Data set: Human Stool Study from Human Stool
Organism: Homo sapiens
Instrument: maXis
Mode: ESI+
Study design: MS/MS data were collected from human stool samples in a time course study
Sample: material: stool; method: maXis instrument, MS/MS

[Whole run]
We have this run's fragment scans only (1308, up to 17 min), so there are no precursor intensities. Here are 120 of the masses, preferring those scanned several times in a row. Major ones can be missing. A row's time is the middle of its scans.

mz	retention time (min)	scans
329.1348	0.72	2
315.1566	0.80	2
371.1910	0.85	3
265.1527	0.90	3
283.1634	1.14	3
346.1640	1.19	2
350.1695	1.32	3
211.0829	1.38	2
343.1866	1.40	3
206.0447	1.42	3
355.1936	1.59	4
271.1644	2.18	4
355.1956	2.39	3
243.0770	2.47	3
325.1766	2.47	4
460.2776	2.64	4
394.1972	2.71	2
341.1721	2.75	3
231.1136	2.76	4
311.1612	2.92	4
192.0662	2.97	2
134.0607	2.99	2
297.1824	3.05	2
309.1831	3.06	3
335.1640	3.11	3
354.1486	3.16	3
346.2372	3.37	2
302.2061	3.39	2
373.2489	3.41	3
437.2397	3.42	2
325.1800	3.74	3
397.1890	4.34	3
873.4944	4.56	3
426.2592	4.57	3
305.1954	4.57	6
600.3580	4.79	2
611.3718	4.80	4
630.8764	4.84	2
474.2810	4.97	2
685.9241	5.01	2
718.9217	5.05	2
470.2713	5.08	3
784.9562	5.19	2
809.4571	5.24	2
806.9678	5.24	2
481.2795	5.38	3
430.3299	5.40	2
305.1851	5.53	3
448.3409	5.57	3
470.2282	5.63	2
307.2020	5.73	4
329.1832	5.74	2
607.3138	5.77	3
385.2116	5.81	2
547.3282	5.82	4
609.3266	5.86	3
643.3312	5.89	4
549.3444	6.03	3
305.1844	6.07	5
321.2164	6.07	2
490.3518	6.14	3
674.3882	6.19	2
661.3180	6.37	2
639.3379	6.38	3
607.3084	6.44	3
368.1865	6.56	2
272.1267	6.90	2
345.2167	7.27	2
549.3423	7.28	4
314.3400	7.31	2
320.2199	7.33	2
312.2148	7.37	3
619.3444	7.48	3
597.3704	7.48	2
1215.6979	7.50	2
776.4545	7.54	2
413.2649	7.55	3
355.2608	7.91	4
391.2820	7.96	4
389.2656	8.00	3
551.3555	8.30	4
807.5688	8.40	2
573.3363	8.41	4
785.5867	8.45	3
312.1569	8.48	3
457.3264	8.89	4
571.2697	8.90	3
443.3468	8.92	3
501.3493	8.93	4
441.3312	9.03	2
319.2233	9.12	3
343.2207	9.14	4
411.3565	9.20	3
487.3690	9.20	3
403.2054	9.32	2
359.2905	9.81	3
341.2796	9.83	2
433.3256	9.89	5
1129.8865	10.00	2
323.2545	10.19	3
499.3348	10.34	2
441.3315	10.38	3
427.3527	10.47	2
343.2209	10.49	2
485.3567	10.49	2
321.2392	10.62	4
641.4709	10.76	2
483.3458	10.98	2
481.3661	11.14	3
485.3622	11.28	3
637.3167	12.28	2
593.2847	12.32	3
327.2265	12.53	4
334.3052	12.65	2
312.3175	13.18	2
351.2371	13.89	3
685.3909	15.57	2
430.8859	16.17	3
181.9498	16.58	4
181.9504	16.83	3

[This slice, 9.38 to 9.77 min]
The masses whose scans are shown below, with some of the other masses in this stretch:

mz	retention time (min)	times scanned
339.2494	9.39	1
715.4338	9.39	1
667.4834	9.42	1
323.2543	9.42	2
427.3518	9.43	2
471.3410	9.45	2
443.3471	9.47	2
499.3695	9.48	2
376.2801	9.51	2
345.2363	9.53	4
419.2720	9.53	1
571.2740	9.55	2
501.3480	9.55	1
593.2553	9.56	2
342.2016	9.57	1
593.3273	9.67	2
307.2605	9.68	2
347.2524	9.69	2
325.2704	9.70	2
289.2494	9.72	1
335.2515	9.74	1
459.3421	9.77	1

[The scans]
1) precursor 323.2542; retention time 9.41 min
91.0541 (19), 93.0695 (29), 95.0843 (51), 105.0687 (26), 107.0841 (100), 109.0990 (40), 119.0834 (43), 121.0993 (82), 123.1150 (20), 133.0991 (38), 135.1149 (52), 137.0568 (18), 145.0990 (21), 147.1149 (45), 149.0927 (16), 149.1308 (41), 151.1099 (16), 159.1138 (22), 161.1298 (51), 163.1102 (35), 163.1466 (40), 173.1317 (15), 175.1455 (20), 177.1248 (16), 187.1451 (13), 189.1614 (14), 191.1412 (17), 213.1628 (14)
Level 3: related to FA 18:2;O, with +C2H2 (+26.0157 Da). So [M+H]+ of C20H34O3. The link is tentative.
Peak formulas, by exact mass: 189.1614: C14H21+ loss of C6H14O3; 173.1317: C13H17+; 163.1466: C12H19+ loss of C8H16O3; 151.1099: C10H15O+ loss of C10H20O2; 149.1308: C11H17+ loss of C9H18O3; 147.1149: C11H15+ loss of C9H20O3; 135.1149: C10H15+ loss of C10H20O3; 133.0991: C10H13+ loss of C10H22O3; 123.1150: C9H15+; 121.0993: C9H13+; 107.0841: C8H11+; 105.0687: C8H9+; 95.0843: C7H11+; 93.0695: C7H9+; 91.0541: C7H7+

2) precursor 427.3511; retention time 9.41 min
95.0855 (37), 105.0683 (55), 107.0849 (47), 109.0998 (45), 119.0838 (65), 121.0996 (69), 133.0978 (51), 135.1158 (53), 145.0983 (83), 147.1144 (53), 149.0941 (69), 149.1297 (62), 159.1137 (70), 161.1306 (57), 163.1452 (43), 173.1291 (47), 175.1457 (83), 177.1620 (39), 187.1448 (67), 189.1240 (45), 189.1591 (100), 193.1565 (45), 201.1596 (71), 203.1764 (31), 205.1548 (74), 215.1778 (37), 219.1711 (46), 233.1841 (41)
Tentative composition C29H47O2+. A better scan would help confirm this. Some main peaks are unassigned, so the spectrum may be mixed.

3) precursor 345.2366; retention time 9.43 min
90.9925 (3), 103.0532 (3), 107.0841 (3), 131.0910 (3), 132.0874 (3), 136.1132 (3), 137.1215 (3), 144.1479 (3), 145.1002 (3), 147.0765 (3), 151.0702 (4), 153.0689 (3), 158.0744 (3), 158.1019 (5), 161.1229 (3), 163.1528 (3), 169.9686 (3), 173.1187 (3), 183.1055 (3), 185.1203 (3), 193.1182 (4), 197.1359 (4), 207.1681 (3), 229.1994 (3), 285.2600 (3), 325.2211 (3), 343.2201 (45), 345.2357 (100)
The ion is C20H34NaO3+. Another ion of the same compound would help confirm this.

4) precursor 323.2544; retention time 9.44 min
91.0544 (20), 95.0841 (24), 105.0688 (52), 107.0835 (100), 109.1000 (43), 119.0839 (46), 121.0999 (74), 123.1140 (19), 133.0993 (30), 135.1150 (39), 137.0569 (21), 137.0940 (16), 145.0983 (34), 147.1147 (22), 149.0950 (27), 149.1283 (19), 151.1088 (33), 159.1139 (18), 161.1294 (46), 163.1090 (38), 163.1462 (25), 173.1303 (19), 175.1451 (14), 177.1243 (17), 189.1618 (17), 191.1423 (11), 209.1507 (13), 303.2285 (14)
Tentative composition C20H35O3+.
Peak formulas, by exact mass: 209.1507: C13H21O2+ loss of C7H14O; 191.1423: C13H19O+ loss of C7H16O2; 189.1618: C14H21+ loss of C6H14O3; 173.1303: C13H17+; 163.1462: C12H19+ loss of C8H16O3; 149.0950: C10H13O+ loss of C10H22O2; 147.1147: C11H15+ loss of C9H20O3; 137.0940: C9H13O+ loss of C11H22O2; 135.1150: C10H15+ loss of C10H20O3; 133.0993: C10H13+ loss of C10H22O3; 121.0999: C9H13+; 119.0839: C9H11+; 109.1000: C8H13+; 105.0688: C8H9+; 95.0841: C7H11+; 91.0544: C7H7+

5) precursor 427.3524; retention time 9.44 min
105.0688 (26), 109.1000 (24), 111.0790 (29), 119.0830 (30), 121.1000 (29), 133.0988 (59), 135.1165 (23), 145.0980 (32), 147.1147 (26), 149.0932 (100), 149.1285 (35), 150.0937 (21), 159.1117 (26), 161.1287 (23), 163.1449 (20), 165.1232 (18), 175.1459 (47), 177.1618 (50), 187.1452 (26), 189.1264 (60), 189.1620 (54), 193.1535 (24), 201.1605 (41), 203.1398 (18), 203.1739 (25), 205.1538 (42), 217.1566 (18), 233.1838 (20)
Tentative composition C29H47O2+. A better scan would help confirm this. Some main peaks are unassigned, so the spectrum may be mixed.

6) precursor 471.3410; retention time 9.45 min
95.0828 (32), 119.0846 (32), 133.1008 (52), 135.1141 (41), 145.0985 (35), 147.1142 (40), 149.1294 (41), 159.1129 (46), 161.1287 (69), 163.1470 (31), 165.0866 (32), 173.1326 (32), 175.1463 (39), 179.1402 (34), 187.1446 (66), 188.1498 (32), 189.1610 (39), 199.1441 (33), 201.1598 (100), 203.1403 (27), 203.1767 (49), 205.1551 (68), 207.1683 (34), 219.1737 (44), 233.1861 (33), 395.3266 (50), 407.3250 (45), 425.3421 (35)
The ion is C30H47O4+. A better scan would help confirm this. Some main peaks are unassigned, so the spectrum may be mixed.

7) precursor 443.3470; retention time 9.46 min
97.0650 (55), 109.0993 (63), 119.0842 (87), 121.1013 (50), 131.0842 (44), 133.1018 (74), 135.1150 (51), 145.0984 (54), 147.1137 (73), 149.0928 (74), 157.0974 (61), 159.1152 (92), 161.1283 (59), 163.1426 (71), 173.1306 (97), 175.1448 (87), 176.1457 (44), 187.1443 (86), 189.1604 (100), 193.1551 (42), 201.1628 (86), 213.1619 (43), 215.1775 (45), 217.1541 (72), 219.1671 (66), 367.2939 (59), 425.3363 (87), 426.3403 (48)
Tentative composition C29H47O3+. A better scan would help confirm this. Some main peaks are unassigned, so the spectrum may be mixed.

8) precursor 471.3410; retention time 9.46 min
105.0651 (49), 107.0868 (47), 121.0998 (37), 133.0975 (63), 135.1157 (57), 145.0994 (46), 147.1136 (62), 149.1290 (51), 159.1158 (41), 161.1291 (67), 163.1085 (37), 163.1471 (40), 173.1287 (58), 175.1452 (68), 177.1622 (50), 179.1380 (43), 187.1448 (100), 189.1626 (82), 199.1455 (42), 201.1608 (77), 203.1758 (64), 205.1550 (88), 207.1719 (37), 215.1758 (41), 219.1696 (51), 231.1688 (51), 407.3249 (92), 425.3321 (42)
The ion is C30H47O4+. A better scan would help confirm this. Some main peaks are unassigned, so the spectrum may be mixed.

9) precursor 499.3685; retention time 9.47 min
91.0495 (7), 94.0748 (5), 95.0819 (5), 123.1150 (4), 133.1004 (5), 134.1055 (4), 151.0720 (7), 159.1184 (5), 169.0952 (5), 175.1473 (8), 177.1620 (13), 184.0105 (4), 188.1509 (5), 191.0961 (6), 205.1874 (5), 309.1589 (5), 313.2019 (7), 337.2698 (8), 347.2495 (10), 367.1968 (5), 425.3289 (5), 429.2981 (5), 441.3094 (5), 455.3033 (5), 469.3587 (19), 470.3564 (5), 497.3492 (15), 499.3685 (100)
Losses from the precursor: CH2O to 469.3587. Low-mass fragments fit 133.1004 C10H13+. No formula scored well. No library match.

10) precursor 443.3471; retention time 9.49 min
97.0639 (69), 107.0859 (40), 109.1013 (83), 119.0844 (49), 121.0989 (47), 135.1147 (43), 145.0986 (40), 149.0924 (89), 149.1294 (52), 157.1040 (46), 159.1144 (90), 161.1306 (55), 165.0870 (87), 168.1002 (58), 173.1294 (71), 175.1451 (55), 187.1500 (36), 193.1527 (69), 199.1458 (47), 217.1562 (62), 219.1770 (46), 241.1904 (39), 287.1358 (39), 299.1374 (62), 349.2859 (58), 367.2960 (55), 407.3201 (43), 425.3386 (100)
Tentative composition C29H47O3+. Some main peaks are unassigned, so the spectrum may be mixed.

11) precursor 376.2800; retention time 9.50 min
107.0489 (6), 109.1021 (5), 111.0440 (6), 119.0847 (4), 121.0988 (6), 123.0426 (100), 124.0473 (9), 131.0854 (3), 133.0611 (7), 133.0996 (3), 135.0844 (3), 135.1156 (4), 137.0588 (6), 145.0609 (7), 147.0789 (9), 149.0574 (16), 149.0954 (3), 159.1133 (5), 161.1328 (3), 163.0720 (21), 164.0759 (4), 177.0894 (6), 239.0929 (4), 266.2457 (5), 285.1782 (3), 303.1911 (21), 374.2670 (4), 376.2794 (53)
Tentative composition C23H38NO3+. A better scan would help confirm this.
Peak formulas, by exact mass: 376.2794: precursor; 266.2457: C17H32NO+ loss of C6H6O2; 177.0894: C11H13O2+ loss of C12H25NO; 147.0789: C10H11O+; 137.0588: C8H9O2+; 135.1156: C10H15+; 123.0426: C7H7O2+; 111.0440: C6H7O2+; 107.0489: C7H7O+

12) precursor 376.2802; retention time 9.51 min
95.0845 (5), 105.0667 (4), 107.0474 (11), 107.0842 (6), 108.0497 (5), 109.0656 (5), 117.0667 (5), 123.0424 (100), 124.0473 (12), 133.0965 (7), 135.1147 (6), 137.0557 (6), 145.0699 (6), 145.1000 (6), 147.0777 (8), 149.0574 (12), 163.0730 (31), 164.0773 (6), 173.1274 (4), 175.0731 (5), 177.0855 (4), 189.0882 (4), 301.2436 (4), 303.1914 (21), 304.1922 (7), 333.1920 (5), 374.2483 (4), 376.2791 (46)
Tentative composition C23H38NO3+. A better scan would help confirm this.
Peak formulas, by exact mass: 376.2791: precursor; 303.1914: C19H27O3+ loss of C4H11N; 175.0731: C11H11O2+; 145.1000: C11H13+; 135.1147: C10H15+; 123.0424: C7H7O2+; 107.0842: C8H11+; 107.0474: C7H7O+; 95.0845: C7H11+

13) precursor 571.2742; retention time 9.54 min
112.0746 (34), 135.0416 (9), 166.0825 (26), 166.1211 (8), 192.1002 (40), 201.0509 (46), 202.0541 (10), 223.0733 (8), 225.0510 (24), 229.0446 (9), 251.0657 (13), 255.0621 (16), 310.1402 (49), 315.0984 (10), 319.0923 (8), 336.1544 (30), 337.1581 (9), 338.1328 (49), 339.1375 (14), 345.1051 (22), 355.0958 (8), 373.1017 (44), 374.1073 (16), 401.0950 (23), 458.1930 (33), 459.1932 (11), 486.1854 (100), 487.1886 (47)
Tentatively O=C(C1C=CC(c2ccc3c(c2)OCO3)C(C=Cc2ccc3c(c2)OCO3)C1C(=O)N1CCCCC1)N1CCCCC1 or a related isomer (C34H38N2O6, [M+H]+).
Peak formulas, by exact mass: 486.1854: C29H28NO6+ loss of C5H11N; 459.1932: C32H27O3+; 458.1930: C28H28NO5+ loss of C6H11NO; 373.1017: C23H17O5+ loss of C11H22N2O; 355.0958: C23H15O4+; 345.1051: C17H17N2O6+; 336.1544: C18H24O6+•; 315.0984: C21H15O3+; 310.1402: C19H20NO3+; 255.0621: C15H11O4+; 251.0657: C11H11N2O5+; 229.0446: C8H9N2O6+; 223.0733: C15H11O2+; 192.1002: C11H14NO2+; 166.1211: C10H16NO+; 112.0746: C6H10NO+
Possible structures for C34H38N2O6 [M+H]+ (probability): O=C(C1C=CC(c2ccc3c(c2)OCO3)C(C=Cc2ccc3c(c2)OCO3)C1C(=O)N1CCCCC1)N1CCCCC1 (0.29); O=C(C1C=CC(c2ccc3c(c2)OCO3)C(C(=O)N2CCCCC2)C1C=Cc1ccc2c(c1)OCO2)N1CCCCC1 (0.13); Pipercyclobutanamide A(rel), O=C(C=CC1C(C=Cc2ccc3c(c2)OCO3)C(C(=O)N2CCCCC2)C1c1ccc2c(c1)OCO2)N1CCCCC1 (0.05); O=C(C=CC1C(c2ccc3c(c2)OCO3)C=CC(C(=O)N2CCCCC2)C1c1ccc2c(c1)OCO2)N1CCCCC1 (0.05); O=C(C1C(C=Cc2ccc3c(c2)OCO3)C(C=Cc2ccc3c(c2)OCO3)C1C(=O)N1CCCCC1)N1CCCCC1 (0.03); not listed (0.45)

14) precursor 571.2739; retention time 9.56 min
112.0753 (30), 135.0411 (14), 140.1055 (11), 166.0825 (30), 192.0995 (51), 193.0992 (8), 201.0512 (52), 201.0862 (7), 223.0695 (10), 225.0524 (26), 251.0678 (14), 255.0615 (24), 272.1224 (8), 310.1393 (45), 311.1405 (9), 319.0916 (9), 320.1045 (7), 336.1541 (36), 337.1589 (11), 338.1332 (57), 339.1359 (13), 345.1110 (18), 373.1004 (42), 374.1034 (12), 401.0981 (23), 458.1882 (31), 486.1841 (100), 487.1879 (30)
The ion is C34H39N2O6+.

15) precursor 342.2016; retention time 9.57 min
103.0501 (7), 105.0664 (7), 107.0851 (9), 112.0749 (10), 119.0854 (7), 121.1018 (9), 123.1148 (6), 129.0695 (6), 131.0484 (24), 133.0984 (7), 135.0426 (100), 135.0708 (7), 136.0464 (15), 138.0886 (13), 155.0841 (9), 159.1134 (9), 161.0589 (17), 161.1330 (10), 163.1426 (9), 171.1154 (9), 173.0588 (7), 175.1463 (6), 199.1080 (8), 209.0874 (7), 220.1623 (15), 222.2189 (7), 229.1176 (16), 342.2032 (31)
The ion is C21H28NO3+. A better scan would help confirm this.
Peak formulas, by exact mass: 342.2032: precursor; 175.1463: C13H19+ loss of C8H9NO3; 173.0588: C11H9O2+ loss of C10H19NO; 171.1154: C13H15+ loss of C8H13NO3; 161.0589: C10H9O2+ loss of C11H19NO; 155.0841: C12H11+ loss of C9H17NO3; 135.0426: C8H7O2+; 131.0484: C9H7O+; 129.0695: C10H9+; 123.1148: C9H15+; 119.0854: C9H11+; 112.0749: C6H10NO+; 107.0851: C8H11+

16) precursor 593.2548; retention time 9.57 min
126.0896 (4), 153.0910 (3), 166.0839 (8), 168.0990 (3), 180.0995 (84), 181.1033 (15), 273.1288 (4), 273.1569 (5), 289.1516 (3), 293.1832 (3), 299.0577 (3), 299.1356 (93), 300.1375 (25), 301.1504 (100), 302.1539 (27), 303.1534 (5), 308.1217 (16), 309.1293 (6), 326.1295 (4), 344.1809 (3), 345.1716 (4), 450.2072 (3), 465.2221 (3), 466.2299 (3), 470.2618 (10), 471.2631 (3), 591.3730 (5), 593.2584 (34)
Appears at about the same time as scan 13, and together they fit one molecule, C34H38N2O6, as [M+H]+ there and [M+Na]+ here. That would make the ion C34H38N2NaO6+.
Peak formulas, by exact mass: 593.2584: precursor; 308.1217: C17H19NNaO3+; 273.1288: C11H22NaO6+; 166.0839: C7H13NNaO2+; 126.0896: C7H12NO+
Possible structures (probability): Piperine, O=C(C=CC=Cc1ccc2c(c1)OCO2)N1CCCCC1 as [2M+Na]+ (0.18); Pipercyclobutanamide A(rel), O=C(C=CC1C(C=Cc2ccc3c(c2)OCO3)C(C(=O)N2CCCCC2)C1c1ccc2c(c1)OCO2)N1CCCCC1 as [M+Na]+ (0.03); not listed (0.79)

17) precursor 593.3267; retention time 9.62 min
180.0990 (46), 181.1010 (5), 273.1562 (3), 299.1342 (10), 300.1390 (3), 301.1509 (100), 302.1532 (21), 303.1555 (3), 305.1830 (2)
The ion is C33H45N4O6+. A better scan would help confirm this.
Peak formulas, by exact mass: 301.1509: C17H21N2O3+

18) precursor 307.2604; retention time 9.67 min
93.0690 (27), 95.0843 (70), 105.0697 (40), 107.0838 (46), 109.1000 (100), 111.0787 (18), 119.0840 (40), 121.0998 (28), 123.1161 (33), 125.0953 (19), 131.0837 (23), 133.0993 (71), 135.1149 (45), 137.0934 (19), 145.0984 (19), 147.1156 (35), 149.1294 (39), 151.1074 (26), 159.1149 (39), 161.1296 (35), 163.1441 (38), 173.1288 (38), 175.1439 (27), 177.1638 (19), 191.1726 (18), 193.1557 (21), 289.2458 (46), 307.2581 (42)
The ion is C20H35O2+. Another ion of the same compound would help confirm this.
Peak formulas, by exact mass: 307.2581: precursor; 177.1638: C13H21+ loss of C7H14O2; 159.1149: C12H15+; 147.1156: C11H15+ loss of C9H20O2; 135.1149: C10H15+ loss of C10H20O2; 133.0993: C10H13+ loss of C10H22O2; 131.0837: C10H11+; 125.0953: C8H13O+ loss of C12H22O; 123.1161: C9H15+ loss of C11H20O2; 121.0998: C9H13+ loss of C11H22O2; 119.0840: C9H11+ loss of C11H24O2; 111.0787: C7H11O+ loss of C13H24O; 109.1000: C8H13+ loss of C12H22O2; 107.0838: C8H11+; 105.0697: C8H9+; 95.0843: C7H11+; 93.0690: C7H9+

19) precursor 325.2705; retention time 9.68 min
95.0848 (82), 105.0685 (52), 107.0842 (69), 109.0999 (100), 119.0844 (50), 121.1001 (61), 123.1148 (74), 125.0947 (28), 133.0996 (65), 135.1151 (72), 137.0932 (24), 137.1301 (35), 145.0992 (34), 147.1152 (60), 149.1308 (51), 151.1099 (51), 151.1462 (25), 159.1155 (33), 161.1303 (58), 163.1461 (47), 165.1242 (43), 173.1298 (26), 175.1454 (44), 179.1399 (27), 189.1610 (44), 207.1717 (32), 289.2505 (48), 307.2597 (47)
Tentative composition C20H37O3+. A better scan would help confirm this.
Peak formulas, by exact mass: 307.2597: C20H35O2+ loss of H2O; 289.2505: C20H33O+ loss of 2 H2O; 207.1717: C14H23O+ loss of C6H14O2; 163.1461: C12H19+ loss of C8H18O3; 161.1303: C12H17+; 159.1155: C12H15+; 151.1462: C11H19+ loss of C9H18O3; 151.1099: C10H15O+ loss of C10H22O2; 149.1308: C11H17+ loss of C9H20O3; 147.1152: C11H15+; 145.0992: C11H13+; 135.1151: C10H15+ loss of C10H22O3; 133.0996: C10H13+; 125.0947: C8H13O+; 123.1148: C9H15+; 121.1001: C9H13+; 119.0844: C9H11+; 109.0999: C8H13+; 107.0842: C8H11+; 105.0685: C8H9+; 95.0848: C7H11+

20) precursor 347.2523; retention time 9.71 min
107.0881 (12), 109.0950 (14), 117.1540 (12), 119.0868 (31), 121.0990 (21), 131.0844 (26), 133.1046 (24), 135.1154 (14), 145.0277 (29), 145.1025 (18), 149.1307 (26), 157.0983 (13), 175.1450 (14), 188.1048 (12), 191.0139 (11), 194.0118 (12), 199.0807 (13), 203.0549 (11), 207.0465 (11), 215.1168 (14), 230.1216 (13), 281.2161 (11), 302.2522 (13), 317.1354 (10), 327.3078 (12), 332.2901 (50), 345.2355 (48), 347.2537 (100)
Tentative composition C20H36NaO3+. Another ion of the same compound would help confirm this. Some main peaks are unassigned, so the spectrum may be mixed.

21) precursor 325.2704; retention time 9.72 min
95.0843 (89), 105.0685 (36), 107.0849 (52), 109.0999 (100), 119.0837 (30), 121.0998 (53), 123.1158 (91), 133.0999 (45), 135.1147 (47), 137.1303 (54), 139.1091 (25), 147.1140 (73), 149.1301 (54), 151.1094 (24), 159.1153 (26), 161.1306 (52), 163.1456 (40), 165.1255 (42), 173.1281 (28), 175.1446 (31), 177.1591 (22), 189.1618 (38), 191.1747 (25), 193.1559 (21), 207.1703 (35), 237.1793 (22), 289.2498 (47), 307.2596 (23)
Tentative composition C20H37O3+.
Peak formulas, by exact mass: 307.2596: C20H35O2+ loss of H2O; 289.2498: C20H33O+ loss of 2 H2O; 193.1559: C13H21O+ loss of C7H16O2; 165.1255: C11H17O+ loss of C9H20O2; 161.1306: C12H17+; 159.1153: C12H15+; 133.0999: C10H13+; 123.1158: C9H15+; 121.0998: C9H13+; 119.0837: C9H11+; 109.0999: C8H13+; 107.0849: C8H11+; 105.0685: C8H9+; 95.0843: C7H11+

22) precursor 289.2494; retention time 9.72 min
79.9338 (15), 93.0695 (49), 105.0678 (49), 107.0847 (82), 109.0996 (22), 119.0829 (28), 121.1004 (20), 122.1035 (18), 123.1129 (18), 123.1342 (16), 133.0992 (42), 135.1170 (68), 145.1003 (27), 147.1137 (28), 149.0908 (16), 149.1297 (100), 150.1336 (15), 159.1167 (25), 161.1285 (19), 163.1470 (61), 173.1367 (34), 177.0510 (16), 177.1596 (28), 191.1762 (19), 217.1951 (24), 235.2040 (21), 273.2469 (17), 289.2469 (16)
The ion is C20H33O+. Some main peaks are unassigned, so the spectrum may be mixed.

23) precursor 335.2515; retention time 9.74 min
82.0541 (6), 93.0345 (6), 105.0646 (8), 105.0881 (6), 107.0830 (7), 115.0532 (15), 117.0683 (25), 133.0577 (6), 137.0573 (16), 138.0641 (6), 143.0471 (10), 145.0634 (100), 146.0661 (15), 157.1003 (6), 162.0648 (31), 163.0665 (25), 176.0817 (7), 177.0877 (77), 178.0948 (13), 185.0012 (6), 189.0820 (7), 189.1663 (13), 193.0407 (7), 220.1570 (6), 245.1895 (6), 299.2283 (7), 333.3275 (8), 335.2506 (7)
Low-mass fragments fit 115.0532 C9H7+, 105.0646 C3H9N2O2+. No formula scored well. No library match.

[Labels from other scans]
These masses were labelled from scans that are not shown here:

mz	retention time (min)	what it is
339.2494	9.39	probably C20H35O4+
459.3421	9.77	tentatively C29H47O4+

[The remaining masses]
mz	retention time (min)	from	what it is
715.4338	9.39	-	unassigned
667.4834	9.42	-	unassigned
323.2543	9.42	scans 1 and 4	probably C20H34O3 [M+H]+
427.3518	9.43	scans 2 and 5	tentatively C29H47O2+ (the spectrum may be mixed)
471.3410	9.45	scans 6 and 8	probably C30H47O4+ (the spectrum may be mixed)
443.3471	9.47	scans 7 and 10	tentatively C29H47O3+ (the spectrum may be mixed)
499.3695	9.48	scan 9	unassigned
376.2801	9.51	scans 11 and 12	tentatively C23H38NO3+
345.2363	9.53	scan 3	probably C20H34NaO3+
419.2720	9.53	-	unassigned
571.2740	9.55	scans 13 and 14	tentatively O=C(C1C=CC(c2ccc3c(c2)OCO3)C(C=Cc2ccc3c(c2)OCO3)C1C(=O)N1CCCCC1)N1CCCCC1 or an isomer, C34H38N2O6 [M+H]+
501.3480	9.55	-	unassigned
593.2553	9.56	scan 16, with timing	probably [M+Na]+ of the molecule that gives 571.2740 (C34H38N2O6)
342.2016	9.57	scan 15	probably C21H28NO3+
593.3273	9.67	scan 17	probably C33H45N4O6+
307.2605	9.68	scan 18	probably C20H35O2+
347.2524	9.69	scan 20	tentatively C20H36NaO3+ (the spectrum may be mixed)
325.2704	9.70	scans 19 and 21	tentatively C20H37O3+
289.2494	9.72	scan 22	probably C20H33O+ (the spectrum may be mixed)
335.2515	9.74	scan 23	unassigned

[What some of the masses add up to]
- At 9.55 min, 2 masses probably come from one molecule, tentatively O=C(C1C=CC(c2ccc3c(c2)OCO3)C(C=Cc2ccc3c(c2)OCO3)C1C(=O)N1CCCCC1)N1CCCCC1 or an isomer (C34H38N2O6): 571.2740 [M+H]+ and 593.2553 [M+Na]+.